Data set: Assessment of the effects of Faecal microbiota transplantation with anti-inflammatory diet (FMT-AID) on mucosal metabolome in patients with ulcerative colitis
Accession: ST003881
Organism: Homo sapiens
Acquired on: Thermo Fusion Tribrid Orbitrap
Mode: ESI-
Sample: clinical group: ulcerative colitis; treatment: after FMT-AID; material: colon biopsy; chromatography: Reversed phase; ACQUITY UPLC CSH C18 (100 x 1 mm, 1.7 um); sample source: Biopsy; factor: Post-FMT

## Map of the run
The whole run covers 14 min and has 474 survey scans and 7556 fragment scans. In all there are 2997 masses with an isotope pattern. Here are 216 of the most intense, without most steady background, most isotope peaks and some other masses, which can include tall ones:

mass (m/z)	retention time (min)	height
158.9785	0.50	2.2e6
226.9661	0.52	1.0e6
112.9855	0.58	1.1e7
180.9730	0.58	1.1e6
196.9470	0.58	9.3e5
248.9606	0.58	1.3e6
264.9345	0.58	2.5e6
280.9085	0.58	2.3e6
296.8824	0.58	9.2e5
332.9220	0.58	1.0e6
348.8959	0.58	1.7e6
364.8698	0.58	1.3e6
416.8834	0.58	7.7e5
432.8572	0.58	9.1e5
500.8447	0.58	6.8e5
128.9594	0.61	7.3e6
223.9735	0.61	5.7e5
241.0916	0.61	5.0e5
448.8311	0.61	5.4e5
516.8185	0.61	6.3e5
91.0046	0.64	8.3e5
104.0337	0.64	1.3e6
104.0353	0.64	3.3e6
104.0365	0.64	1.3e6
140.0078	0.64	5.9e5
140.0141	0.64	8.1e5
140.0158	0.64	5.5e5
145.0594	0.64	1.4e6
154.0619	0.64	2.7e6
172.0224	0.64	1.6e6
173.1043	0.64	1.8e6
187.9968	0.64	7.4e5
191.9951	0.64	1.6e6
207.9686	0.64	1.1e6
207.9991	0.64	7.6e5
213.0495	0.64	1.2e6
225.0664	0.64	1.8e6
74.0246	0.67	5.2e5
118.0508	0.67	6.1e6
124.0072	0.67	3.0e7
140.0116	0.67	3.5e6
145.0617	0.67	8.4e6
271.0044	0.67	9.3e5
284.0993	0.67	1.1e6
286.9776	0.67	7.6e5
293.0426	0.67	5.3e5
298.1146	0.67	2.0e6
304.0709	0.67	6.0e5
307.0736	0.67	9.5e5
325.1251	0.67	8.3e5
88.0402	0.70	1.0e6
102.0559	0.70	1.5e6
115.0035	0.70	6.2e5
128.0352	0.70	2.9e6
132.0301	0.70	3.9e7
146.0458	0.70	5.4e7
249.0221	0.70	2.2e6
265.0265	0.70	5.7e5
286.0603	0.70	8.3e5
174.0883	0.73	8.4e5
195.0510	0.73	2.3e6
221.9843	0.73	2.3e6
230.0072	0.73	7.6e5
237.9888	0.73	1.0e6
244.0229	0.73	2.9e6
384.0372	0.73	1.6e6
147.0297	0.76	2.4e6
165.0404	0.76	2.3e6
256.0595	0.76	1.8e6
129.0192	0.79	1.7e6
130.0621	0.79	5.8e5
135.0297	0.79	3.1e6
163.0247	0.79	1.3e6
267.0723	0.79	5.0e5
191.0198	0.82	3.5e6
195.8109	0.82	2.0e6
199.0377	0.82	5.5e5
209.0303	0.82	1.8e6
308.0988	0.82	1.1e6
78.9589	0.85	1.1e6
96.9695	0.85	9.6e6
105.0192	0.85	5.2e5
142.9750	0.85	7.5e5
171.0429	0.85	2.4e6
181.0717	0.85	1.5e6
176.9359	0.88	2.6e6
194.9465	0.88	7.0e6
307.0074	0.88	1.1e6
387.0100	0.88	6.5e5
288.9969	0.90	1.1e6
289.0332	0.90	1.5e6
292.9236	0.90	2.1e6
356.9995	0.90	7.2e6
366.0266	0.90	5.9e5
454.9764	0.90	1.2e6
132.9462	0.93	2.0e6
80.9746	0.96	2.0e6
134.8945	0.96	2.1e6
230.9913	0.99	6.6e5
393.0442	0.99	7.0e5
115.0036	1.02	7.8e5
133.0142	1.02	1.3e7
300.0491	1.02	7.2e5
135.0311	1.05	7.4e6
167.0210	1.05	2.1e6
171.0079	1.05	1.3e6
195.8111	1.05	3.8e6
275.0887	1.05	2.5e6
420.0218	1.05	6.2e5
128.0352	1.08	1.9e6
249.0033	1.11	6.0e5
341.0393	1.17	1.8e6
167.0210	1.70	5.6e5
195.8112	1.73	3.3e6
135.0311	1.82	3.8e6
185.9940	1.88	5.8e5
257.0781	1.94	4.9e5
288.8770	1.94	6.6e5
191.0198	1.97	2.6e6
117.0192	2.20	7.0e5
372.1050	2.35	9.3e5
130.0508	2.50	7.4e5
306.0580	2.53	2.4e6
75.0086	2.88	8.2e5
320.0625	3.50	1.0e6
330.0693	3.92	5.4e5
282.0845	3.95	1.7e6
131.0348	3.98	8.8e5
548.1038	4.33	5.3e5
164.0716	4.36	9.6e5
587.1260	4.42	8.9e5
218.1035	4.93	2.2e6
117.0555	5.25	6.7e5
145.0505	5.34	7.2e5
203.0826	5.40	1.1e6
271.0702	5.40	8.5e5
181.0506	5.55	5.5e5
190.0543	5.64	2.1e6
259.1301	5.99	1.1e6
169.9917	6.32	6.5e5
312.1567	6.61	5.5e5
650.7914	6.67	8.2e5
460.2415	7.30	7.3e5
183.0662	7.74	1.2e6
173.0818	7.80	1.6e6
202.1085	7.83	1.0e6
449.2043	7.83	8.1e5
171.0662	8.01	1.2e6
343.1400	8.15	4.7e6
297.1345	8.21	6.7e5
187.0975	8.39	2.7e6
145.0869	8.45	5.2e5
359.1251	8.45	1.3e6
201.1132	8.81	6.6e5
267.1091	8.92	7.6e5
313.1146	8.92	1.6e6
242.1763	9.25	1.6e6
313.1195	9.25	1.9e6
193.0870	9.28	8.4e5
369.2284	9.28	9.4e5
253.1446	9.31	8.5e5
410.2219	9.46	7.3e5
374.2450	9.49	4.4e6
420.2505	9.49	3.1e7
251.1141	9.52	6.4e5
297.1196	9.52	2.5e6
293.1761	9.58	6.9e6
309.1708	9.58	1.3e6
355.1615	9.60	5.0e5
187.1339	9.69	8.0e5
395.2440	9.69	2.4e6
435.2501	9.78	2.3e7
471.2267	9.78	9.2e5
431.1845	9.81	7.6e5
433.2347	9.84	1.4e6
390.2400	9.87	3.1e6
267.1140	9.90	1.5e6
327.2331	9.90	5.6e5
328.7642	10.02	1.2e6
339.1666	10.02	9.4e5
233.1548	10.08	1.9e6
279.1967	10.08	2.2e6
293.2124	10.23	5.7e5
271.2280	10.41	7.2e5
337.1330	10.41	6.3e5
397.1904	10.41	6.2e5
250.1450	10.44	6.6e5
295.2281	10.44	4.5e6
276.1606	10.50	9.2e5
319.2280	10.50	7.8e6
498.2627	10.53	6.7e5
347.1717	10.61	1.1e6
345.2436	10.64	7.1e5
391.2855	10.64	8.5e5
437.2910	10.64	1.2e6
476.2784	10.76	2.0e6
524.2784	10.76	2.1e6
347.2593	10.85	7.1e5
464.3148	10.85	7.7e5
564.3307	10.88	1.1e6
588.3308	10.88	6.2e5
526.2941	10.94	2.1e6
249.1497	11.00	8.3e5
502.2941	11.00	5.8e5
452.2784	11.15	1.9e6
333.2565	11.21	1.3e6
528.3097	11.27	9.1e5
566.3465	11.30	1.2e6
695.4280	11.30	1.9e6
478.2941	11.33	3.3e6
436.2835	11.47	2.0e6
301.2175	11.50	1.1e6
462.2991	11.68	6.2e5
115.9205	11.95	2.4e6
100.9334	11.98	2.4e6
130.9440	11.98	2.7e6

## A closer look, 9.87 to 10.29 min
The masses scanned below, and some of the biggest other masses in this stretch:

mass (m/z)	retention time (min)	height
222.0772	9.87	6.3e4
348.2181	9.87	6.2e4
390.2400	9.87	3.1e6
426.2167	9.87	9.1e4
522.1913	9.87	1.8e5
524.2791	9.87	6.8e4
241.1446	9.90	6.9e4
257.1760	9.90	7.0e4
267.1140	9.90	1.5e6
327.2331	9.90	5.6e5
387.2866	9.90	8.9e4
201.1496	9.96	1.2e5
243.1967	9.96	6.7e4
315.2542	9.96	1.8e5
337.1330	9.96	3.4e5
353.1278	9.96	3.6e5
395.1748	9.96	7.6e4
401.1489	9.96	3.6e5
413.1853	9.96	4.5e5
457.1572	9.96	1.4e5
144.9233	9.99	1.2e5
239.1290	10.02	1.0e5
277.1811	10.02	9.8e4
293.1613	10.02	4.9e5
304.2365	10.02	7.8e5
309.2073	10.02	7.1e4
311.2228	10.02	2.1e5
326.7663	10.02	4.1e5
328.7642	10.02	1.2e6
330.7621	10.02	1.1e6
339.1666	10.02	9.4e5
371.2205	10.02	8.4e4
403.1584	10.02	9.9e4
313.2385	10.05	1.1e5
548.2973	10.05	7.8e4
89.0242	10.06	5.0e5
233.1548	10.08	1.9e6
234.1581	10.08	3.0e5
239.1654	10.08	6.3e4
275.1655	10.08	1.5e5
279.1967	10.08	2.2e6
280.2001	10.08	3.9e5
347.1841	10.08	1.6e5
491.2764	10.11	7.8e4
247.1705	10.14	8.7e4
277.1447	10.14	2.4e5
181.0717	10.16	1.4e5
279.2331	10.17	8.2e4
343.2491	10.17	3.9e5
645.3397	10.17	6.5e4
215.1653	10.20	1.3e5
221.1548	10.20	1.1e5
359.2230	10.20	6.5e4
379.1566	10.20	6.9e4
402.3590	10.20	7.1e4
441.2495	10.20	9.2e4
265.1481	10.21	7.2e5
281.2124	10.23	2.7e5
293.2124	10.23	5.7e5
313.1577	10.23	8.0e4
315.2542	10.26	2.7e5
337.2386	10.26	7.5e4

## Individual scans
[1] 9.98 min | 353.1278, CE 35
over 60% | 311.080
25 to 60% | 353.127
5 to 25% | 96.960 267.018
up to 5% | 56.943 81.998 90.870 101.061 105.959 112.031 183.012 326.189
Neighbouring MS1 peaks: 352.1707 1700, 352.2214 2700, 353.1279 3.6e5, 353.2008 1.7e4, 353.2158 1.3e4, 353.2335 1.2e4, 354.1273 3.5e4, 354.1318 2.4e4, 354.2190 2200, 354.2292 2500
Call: Mass differences fit C3H6 to 311.080. Candidate ion formulas, none certain: C14H25O8S- 0.42.

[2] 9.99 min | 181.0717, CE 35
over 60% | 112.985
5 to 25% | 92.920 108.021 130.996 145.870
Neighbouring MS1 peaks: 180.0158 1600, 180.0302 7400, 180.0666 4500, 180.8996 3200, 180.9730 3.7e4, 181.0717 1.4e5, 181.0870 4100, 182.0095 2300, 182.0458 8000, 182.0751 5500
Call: Ion formula probably C6H13O6-. This scan alone may not settle the call. Much of the strong signal is not assigned to this ion.

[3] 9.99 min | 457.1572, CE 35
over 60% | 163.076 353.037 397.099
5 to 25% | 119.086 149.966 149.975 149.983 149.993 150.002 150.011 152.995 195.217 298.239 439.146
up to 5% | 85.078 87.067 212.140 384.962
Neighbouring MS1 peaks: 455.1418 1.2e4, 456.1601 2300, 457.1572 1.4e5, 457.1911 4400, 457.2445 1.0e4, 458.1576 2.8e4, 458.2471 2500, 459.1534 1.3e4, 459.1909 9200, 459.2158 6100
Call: Mass differences fit H2O to 439.146.

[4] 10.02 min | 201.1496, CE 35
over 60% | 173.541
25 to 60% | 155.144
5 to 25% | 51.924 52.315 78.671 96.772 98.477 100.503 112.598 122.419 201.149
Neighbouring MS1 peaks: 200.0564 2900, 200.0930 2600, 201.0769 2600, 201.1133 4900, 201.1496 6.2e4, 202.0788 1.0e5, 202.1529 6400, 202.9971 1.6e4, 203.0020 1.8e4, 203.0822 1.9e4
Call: Ion formula probably C11H21O3-. This scan alone may not settle the call. Much of the strong signal is not assigned to this ion.

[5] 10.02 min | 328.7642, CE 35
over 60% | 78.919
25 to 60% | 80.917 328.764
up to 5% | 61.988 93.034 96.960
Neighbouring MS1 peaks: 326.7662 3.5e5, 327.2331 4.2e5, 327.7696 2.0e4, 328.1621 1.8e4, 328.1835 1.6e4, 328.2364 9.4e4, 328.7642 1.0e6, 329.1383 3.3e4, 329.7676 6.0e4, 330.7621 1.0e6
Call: Likely inorganic or metal-containing ion.

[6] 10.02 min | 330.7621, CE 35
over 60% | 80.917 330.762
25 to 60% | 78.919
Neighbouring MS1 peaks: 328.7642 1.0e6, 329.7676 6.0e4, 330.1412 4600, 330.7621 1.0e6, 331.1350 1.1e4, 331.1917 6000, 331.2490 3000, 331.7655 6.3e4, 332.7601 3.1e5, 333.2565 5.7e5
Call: Likely inorganic or metal-containing ion. This scan alone may not settle the call.

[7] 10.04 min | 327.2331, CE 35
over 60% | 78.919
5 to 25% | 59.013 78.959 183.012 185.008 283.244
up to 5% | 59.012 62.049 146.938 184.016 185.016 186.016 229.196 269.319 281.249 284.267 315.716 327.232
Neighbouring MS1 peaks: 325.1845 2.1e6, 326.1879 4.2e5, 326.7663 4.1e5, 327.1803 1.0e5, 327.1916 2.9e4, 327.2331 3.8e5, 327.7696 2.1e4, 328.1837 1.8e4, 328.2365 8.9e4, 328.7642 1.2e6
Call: Ion formula C22H31O2-; adduct and structure open. Much of the strong signal is not assigned to this ion. The spectrum may be mixed.

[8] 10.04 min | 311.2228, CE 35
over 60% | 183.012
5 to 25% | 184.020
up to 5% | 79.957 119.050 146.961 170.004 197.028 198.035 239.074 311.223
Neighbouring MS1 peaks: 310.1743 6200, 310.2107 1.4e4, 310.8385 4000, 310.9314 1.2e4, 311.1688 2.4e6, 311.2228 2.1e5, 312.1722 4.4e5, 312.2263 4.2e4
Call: Ion formula C18H31O4-; adduct and structure open. The spectrum may be mixed.

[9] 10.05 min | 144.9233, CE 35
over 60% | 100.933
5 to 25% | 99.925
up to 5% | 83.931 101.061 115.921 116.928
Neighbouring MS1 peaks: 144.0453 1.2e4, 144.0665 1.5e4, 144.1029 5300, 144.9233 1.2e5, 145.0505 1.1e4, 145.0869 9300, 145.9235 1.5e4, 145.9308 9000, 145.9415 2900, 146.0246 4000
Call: Likely inorganic or metal-containing ion.

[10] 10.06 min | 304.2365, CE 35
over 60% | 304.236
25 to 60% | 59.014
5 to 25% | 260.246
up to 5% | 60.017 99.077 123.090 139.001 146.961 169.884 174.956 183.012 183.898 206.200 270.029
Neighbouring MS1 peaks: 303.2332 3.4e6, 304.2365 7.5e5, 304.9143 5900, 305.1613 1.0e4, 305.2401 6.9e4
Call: Ion formula C20H31O2-; adduct and structure open. The selected precursor is its M+1 isotope peak.

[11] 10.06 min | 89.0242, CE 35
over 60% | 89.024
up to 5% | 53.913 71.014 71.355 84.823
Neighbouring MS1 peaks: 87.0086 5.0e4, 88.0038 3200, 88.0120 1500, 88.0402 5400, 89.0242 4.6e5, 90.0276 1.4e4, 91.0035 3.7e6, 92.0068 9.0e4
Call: Likely formula C3H6O3 ([M-H]-, ion C3H5O3-).

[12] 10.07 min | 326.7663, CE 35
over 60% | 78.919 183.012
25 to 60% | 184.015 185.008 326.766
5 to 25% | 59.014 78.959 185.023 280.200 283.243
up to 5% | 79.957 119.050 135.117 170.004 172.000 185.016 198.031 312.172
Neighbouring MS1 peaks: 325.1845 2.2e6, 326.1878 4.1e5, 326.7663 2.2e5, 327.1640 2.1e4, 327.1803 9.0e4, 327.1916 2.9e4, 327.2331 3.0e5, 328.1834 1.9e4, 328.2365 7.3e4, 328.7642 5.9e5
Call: Ion formula probably C6H2Br3O-. The spectrum may be mixed.

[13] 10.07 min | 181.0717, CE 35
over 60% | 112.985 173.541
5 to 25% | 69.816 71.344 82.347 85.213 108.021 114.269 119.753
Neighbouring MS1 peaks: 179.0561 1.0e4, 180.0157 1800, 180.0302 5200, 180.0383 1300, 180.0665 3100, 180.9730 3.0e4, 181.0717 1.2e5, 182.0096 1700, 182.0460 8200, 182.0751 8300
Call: Ion formula probably C6H13O6-. This scan alone may not settle the call. Much of the strong signal is not assigned to this ion.

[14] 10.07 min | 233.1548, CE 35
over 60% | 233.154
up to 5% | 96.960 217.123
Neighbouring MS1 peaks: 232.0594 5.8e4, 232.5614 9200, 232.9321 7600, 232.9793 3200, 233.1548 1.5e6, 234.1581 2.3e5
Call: [M-H]- of C15H22O2; best candidate, uncertain: 3,5-Ditert-butyl-4-hydroxybenzaldehyde, CC(C)(C)c1cc(C=O)cc(C(C)(C)C)c1O.
Possible structures for C15H22O2 [M-H]- (probability): 3,5-Ditert-butyl-4-hydroxybenzaldehyde, CC(C)(C)c1cc(C=O)cc(C(C)(C)C)c1O (0.65) | 3,5-Di-tert-butylsalicylaldehyde, CC(C)(C)c1cc(C=O)c(O)c(C(C)(C)C)c1 (0.17) | not listed (0.18)
Peak formulas, by exact mass: 217.123 = C14H17O2- | 233.154 = precursor

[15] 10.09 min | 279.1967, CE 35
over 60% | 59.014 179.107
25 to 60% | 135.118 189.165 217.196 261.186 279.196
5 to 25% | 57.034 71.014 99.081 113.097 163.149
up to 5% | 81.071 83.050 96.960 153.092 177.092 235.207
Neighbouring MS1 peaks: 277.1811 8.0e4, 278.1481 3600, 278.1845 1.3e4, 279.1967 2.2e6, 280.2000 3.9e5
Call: [M-H]- of FA 17:3;O, C17H28O3; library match, given at the level the spectrum supports. Class: fatty acid.
Peak formulas, by exact mass: 59.014 = C2H3O2- | 113.097 = C7H13O- | 135.118 = C10H15- | 163.149 = C12H19- | 179.107 = C11H15O2- | 189.165 = C14H21- | 217.196 = C16H25- | 235.207 = C16H27O- | 261.186 = C17H25O2- | 279.196 = precursor

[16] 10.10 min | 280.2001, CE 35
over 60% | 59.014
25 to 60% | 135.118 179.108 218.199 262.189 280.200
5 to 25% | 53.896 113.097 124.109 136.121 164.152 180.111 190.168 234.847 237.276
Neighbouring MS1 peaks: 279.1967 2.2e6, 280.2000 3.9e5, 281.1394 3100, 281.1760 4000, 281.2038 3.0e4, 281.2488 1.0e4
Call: Ion formula C17H27O3-; adduct and structure open. The selected precursor is its M+1 isotope peak.

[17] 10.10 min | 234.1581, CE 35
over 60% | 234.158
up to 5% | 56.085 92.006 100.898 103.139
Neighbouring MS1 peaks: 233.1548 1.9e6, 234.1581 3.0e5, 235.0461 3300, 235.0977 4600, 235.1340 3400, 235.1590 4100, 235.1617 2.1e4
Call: Ion formula C15H21O2-; adduct and structure open. The selected precursor is its M+1 isotope peak.

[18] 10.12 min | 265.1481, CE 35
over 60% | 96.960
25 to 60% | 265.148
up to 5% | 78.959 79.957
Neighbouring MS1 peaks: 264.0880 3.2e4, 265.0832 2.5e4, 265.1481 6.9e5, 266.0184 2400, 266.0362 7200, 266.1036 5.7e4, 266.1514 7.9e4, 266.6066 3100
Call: Likely formula C12H26O4S ([M-H]-, ion C12H25O4S-). Class: Organic sulfuric acids and derivatives.
Peak formulas, by exact mass: 96.960 = HO4S- | 265.148 = precursor

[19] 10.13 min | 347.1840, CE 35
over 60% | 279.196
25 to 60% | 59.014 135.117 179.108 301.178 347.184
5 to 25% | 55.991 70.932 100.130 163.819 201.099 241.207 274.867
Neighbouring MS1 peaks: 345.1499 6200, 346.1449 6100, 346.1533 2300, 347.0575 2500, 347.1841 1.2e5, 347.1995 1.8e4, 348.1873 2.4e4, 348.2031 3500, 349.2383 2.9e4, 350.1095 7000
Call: Appears at about the same time as scan 15, and together they fit one molecule, C17H28O3, as [M-H]- there and [M-H+HCOONa]- here. The ion is then C18H28NaO5-.
Peak formulas, by exact mass: 59.014 = C2H3O2- | 135.117 = C10H15- | 179.108 = C11H15O2- | 279.196 = C17H27O3- | 301.178 = C17H26NaO3- | 347.184 = precursor

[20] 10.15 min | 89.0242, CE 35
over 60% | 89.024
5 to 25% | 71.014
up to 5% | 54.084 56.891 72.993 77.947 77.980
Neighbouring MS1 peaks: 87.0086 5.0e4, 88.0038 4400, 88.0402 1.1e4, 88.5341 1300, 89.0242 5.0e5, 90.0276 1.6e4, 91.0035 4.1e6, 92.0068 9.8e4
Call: Ion formula C3H5O3-; adduct and structure open. This scan alone may not settle the call.

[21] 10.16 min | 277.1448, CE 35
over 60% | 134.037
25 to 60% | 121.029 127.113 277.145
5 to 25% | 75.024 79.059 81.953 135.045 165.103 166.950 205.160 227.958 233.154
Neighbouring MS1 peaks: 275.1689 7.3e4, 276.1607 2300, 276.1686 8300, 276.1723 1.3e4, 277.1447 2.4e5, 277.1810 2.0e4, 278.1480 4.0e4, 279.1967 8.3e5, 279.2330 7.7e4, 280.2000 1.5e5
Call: Likely formula C16H22O4 ([M-H]-, ion C16H21O4-). Class: Benzene and substituted derivatives.
Peak formulas, by exact mass: 121.029 = C7H5O2- | 127.113 = C8H15O- | 134.037 = C8H6O2-• | 135.045 = C8H7O2- | 205.160 = C14H21O- | 233.154 = C15H21O2- | 277.145 = precursor

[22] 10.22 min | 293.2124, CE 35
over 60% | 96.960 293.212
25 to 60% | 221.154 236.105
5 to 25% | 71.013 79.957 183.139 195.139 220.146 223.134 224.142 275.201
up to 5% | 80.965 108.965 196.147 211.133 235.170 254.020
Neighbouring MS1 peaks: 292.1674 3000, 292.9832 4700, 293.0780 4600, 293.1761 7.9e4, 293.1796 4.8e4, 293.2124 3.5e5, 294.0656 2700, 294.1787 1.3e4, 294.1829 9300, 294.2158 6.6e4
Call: Likely formula C18H30O3 ([M-H]-, ion C18H29O3-).
Peak formulas, by exact mass: 71.013 = C3H3O2- | 183.139 = C11H19O2- | 195.139 = C12H19O2- | 211.133 = C12H19O3- | 220.146 = C14H20O2-• | 221.154 = C14H21O2- | 223.134 = C13H19O3- | 224.142 = C13H20O3-• | 235.170 = C15H23O2- | 275.201 = C18H27O2- | 293.212 = precursor

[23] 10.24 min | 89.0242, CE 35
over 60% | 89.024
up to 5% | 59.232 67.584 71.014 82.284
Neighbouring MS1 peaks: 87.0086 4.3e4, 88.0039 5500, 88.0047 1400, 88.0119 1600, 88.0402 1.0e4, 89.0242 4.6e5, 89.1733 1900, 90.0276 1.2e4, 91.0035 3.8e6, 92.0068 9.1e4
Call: Ion formula C3H5O3-; adduct and structure open. This scan alone may not settle the call.

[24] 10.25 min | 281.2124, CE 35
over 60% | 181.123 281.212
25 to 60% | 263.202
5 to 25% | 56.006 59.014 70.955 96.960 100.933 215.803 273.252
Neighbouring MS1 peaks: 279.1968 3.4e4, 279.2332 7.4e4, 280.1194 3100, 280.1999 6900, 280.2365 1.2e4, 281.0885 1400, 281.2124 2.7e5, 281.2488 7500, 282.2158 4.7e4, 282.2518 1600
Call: Likely the lipid FA 17:2;O (C17H30O3, [M-H]-).
Peak formulas, by exact mass: 59.014 = C2H3O2- | 181.123 = C11H17O2- | 263.202 = C17H27O2- | 281.212 = precursor

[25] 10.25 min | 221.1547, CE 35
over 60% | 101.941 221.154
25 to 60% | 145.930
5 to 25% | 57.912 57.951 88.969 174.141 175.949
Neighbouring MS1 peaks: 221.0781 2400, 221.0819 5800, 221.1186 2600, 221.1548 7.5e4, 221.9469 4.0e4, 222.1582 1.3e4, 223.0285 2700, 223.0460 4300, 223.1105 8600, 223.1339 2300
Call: Elutes with scan 22, which has this ion among its fragments, so it may be a piece broken off in the ion source. From this scan alone: Ion formula probably C14H21O2-. Much of the strong signal is not assigned to this ion.

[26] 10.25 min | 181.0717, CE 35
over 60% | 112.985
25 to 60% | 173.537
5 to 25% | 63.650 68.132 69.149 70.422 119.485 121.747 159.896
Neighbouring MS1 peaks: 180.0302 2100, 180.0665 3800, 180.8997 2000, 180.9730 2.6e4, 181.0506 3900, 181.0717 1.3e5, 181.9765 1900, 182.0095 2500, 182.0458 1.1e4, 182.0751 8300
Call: Ion formula probably C6H13O6-. This scan alone may not settle the call. Much of the strong signal is not assigned to this ion.

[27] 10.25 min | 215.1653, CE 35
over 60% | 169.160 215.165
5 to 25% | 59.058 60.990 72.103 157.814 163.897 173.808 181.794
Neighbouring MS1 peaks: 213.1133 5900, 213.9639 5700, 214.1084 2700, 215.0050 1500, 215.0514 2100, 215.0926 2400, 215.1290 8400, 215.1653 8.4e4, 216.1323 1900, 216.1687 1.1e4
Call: Ion formula C12H23O3-; adduct and structure open.

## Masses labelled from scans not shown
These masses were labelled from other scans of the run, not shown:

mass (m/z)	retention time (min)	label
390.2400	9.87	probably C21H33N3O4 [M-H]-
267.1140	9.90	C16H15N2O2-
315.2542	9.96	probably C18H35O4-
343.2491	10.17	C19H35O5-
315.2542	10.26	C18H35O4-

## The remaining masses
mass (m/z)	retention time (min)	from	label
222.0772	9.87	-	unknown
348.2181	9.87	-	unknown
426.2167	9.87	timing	probably [M+Cl]- of the molecule that gives 390.2400 (C21H33N3O4)
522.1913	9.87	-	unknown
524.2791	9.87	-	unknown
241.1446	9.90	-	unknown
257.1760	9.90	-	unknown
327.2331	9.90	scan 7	probably C22H31O2- (the spectrum may be mixed)
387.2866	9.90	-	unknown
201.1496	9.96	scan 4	tentatively C11H21O3- (the spectrum may be mixed)
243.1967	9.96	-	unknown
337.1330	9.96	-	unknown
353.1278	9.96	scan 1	unknown
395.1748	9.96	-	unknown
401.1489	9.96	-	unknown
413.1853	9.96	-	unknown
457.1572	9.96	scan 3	unknown
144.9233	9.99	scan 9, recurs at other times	probably an inorganic or metal-containing ion (perhaps background, or a peak's tail)
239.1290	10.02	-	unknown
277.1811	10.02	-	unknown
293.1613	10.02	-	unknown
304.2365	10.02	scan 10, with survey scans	probably an isotope peak of 303.2331
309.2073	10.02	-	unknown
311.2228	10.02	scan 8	probably C18H31O4- (the spectrum may be mixed)
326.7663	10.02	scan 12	tentatively C6H2Br3O- (the spectrum may be mixed)
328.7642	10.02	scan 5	probably an inorganic or metal-containing ion
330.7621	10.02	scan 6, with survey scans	probably an isotope peak of 328.7642
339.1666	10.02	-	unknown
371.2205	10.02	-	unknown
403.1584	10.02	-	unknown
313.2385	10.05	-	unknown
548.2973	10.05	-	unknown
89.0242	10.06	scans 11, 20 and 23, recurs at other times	probably C3H6O3 [M-H]- (perhaps background, or a peak's tail)
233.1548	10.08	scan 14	tentatively 3,5-Ditert-butyl-4-hydroxybenzaldehyde, C15H22O2 [M-H]-, usually a lab contaminant
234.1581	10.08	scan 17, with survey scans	probably an isotope peak of 233.1548
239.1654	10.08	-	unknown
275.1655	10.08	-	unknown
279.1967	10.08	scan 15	putatively FA 17:3;O, C17H28O3 [M-H]-
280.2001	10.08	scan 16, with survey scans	probably an isotope peak of 279.1967
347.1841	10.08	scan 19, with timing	probably [M-H+HCOONa]- of the molecule that gives 279.1967 (putatively FA 17:3;O)
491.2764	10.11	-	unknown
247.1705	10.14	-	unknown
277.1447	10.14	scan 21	probably C16H22O4 [M-H]-
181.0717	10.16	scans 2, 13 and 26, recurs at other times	tentatively C6H13O6- (the spectrum may be mixed) (perhaps background, or a peak's tail)
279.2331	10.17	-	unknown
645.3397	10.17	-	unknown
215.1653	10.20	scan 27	probably C12H23O3-
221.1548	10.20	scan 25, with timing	C14H21O2-, probably an in-source fragment of the molecule that gives 293.2124 (C18H30O3)
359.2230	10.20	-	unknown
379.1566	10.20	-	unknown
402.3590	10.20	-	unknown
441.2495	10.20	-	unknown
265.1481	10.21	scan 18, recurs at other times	probably C12H26O4S [M-H]- (perhaps background, or a peak's tail)
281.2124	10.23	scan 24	likely FA 17:2;O, C17H30O3 [M-H]-
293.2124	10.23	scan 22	probably C18H30O3 [M-H]-
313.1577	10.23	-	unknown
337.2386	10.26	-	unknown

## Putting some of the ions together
- At 9.87 min, 2 masses probably come from one molecule, C21H33N3O4: 390.2400 [M-H]- and 426.2167 [M+Cl]-.
- At 10.08 min, 2 masses probably come from one molecule, putatively FA 17:3;O (C17H28O3): 279.1967 [M-H]- and 347.1841 [M-H+HCOONa]-.
- At 10.23 min, 2 masses probably come from one molecule, C18H30O3: 293.2124 [M-H]- and 221.1548 fragment.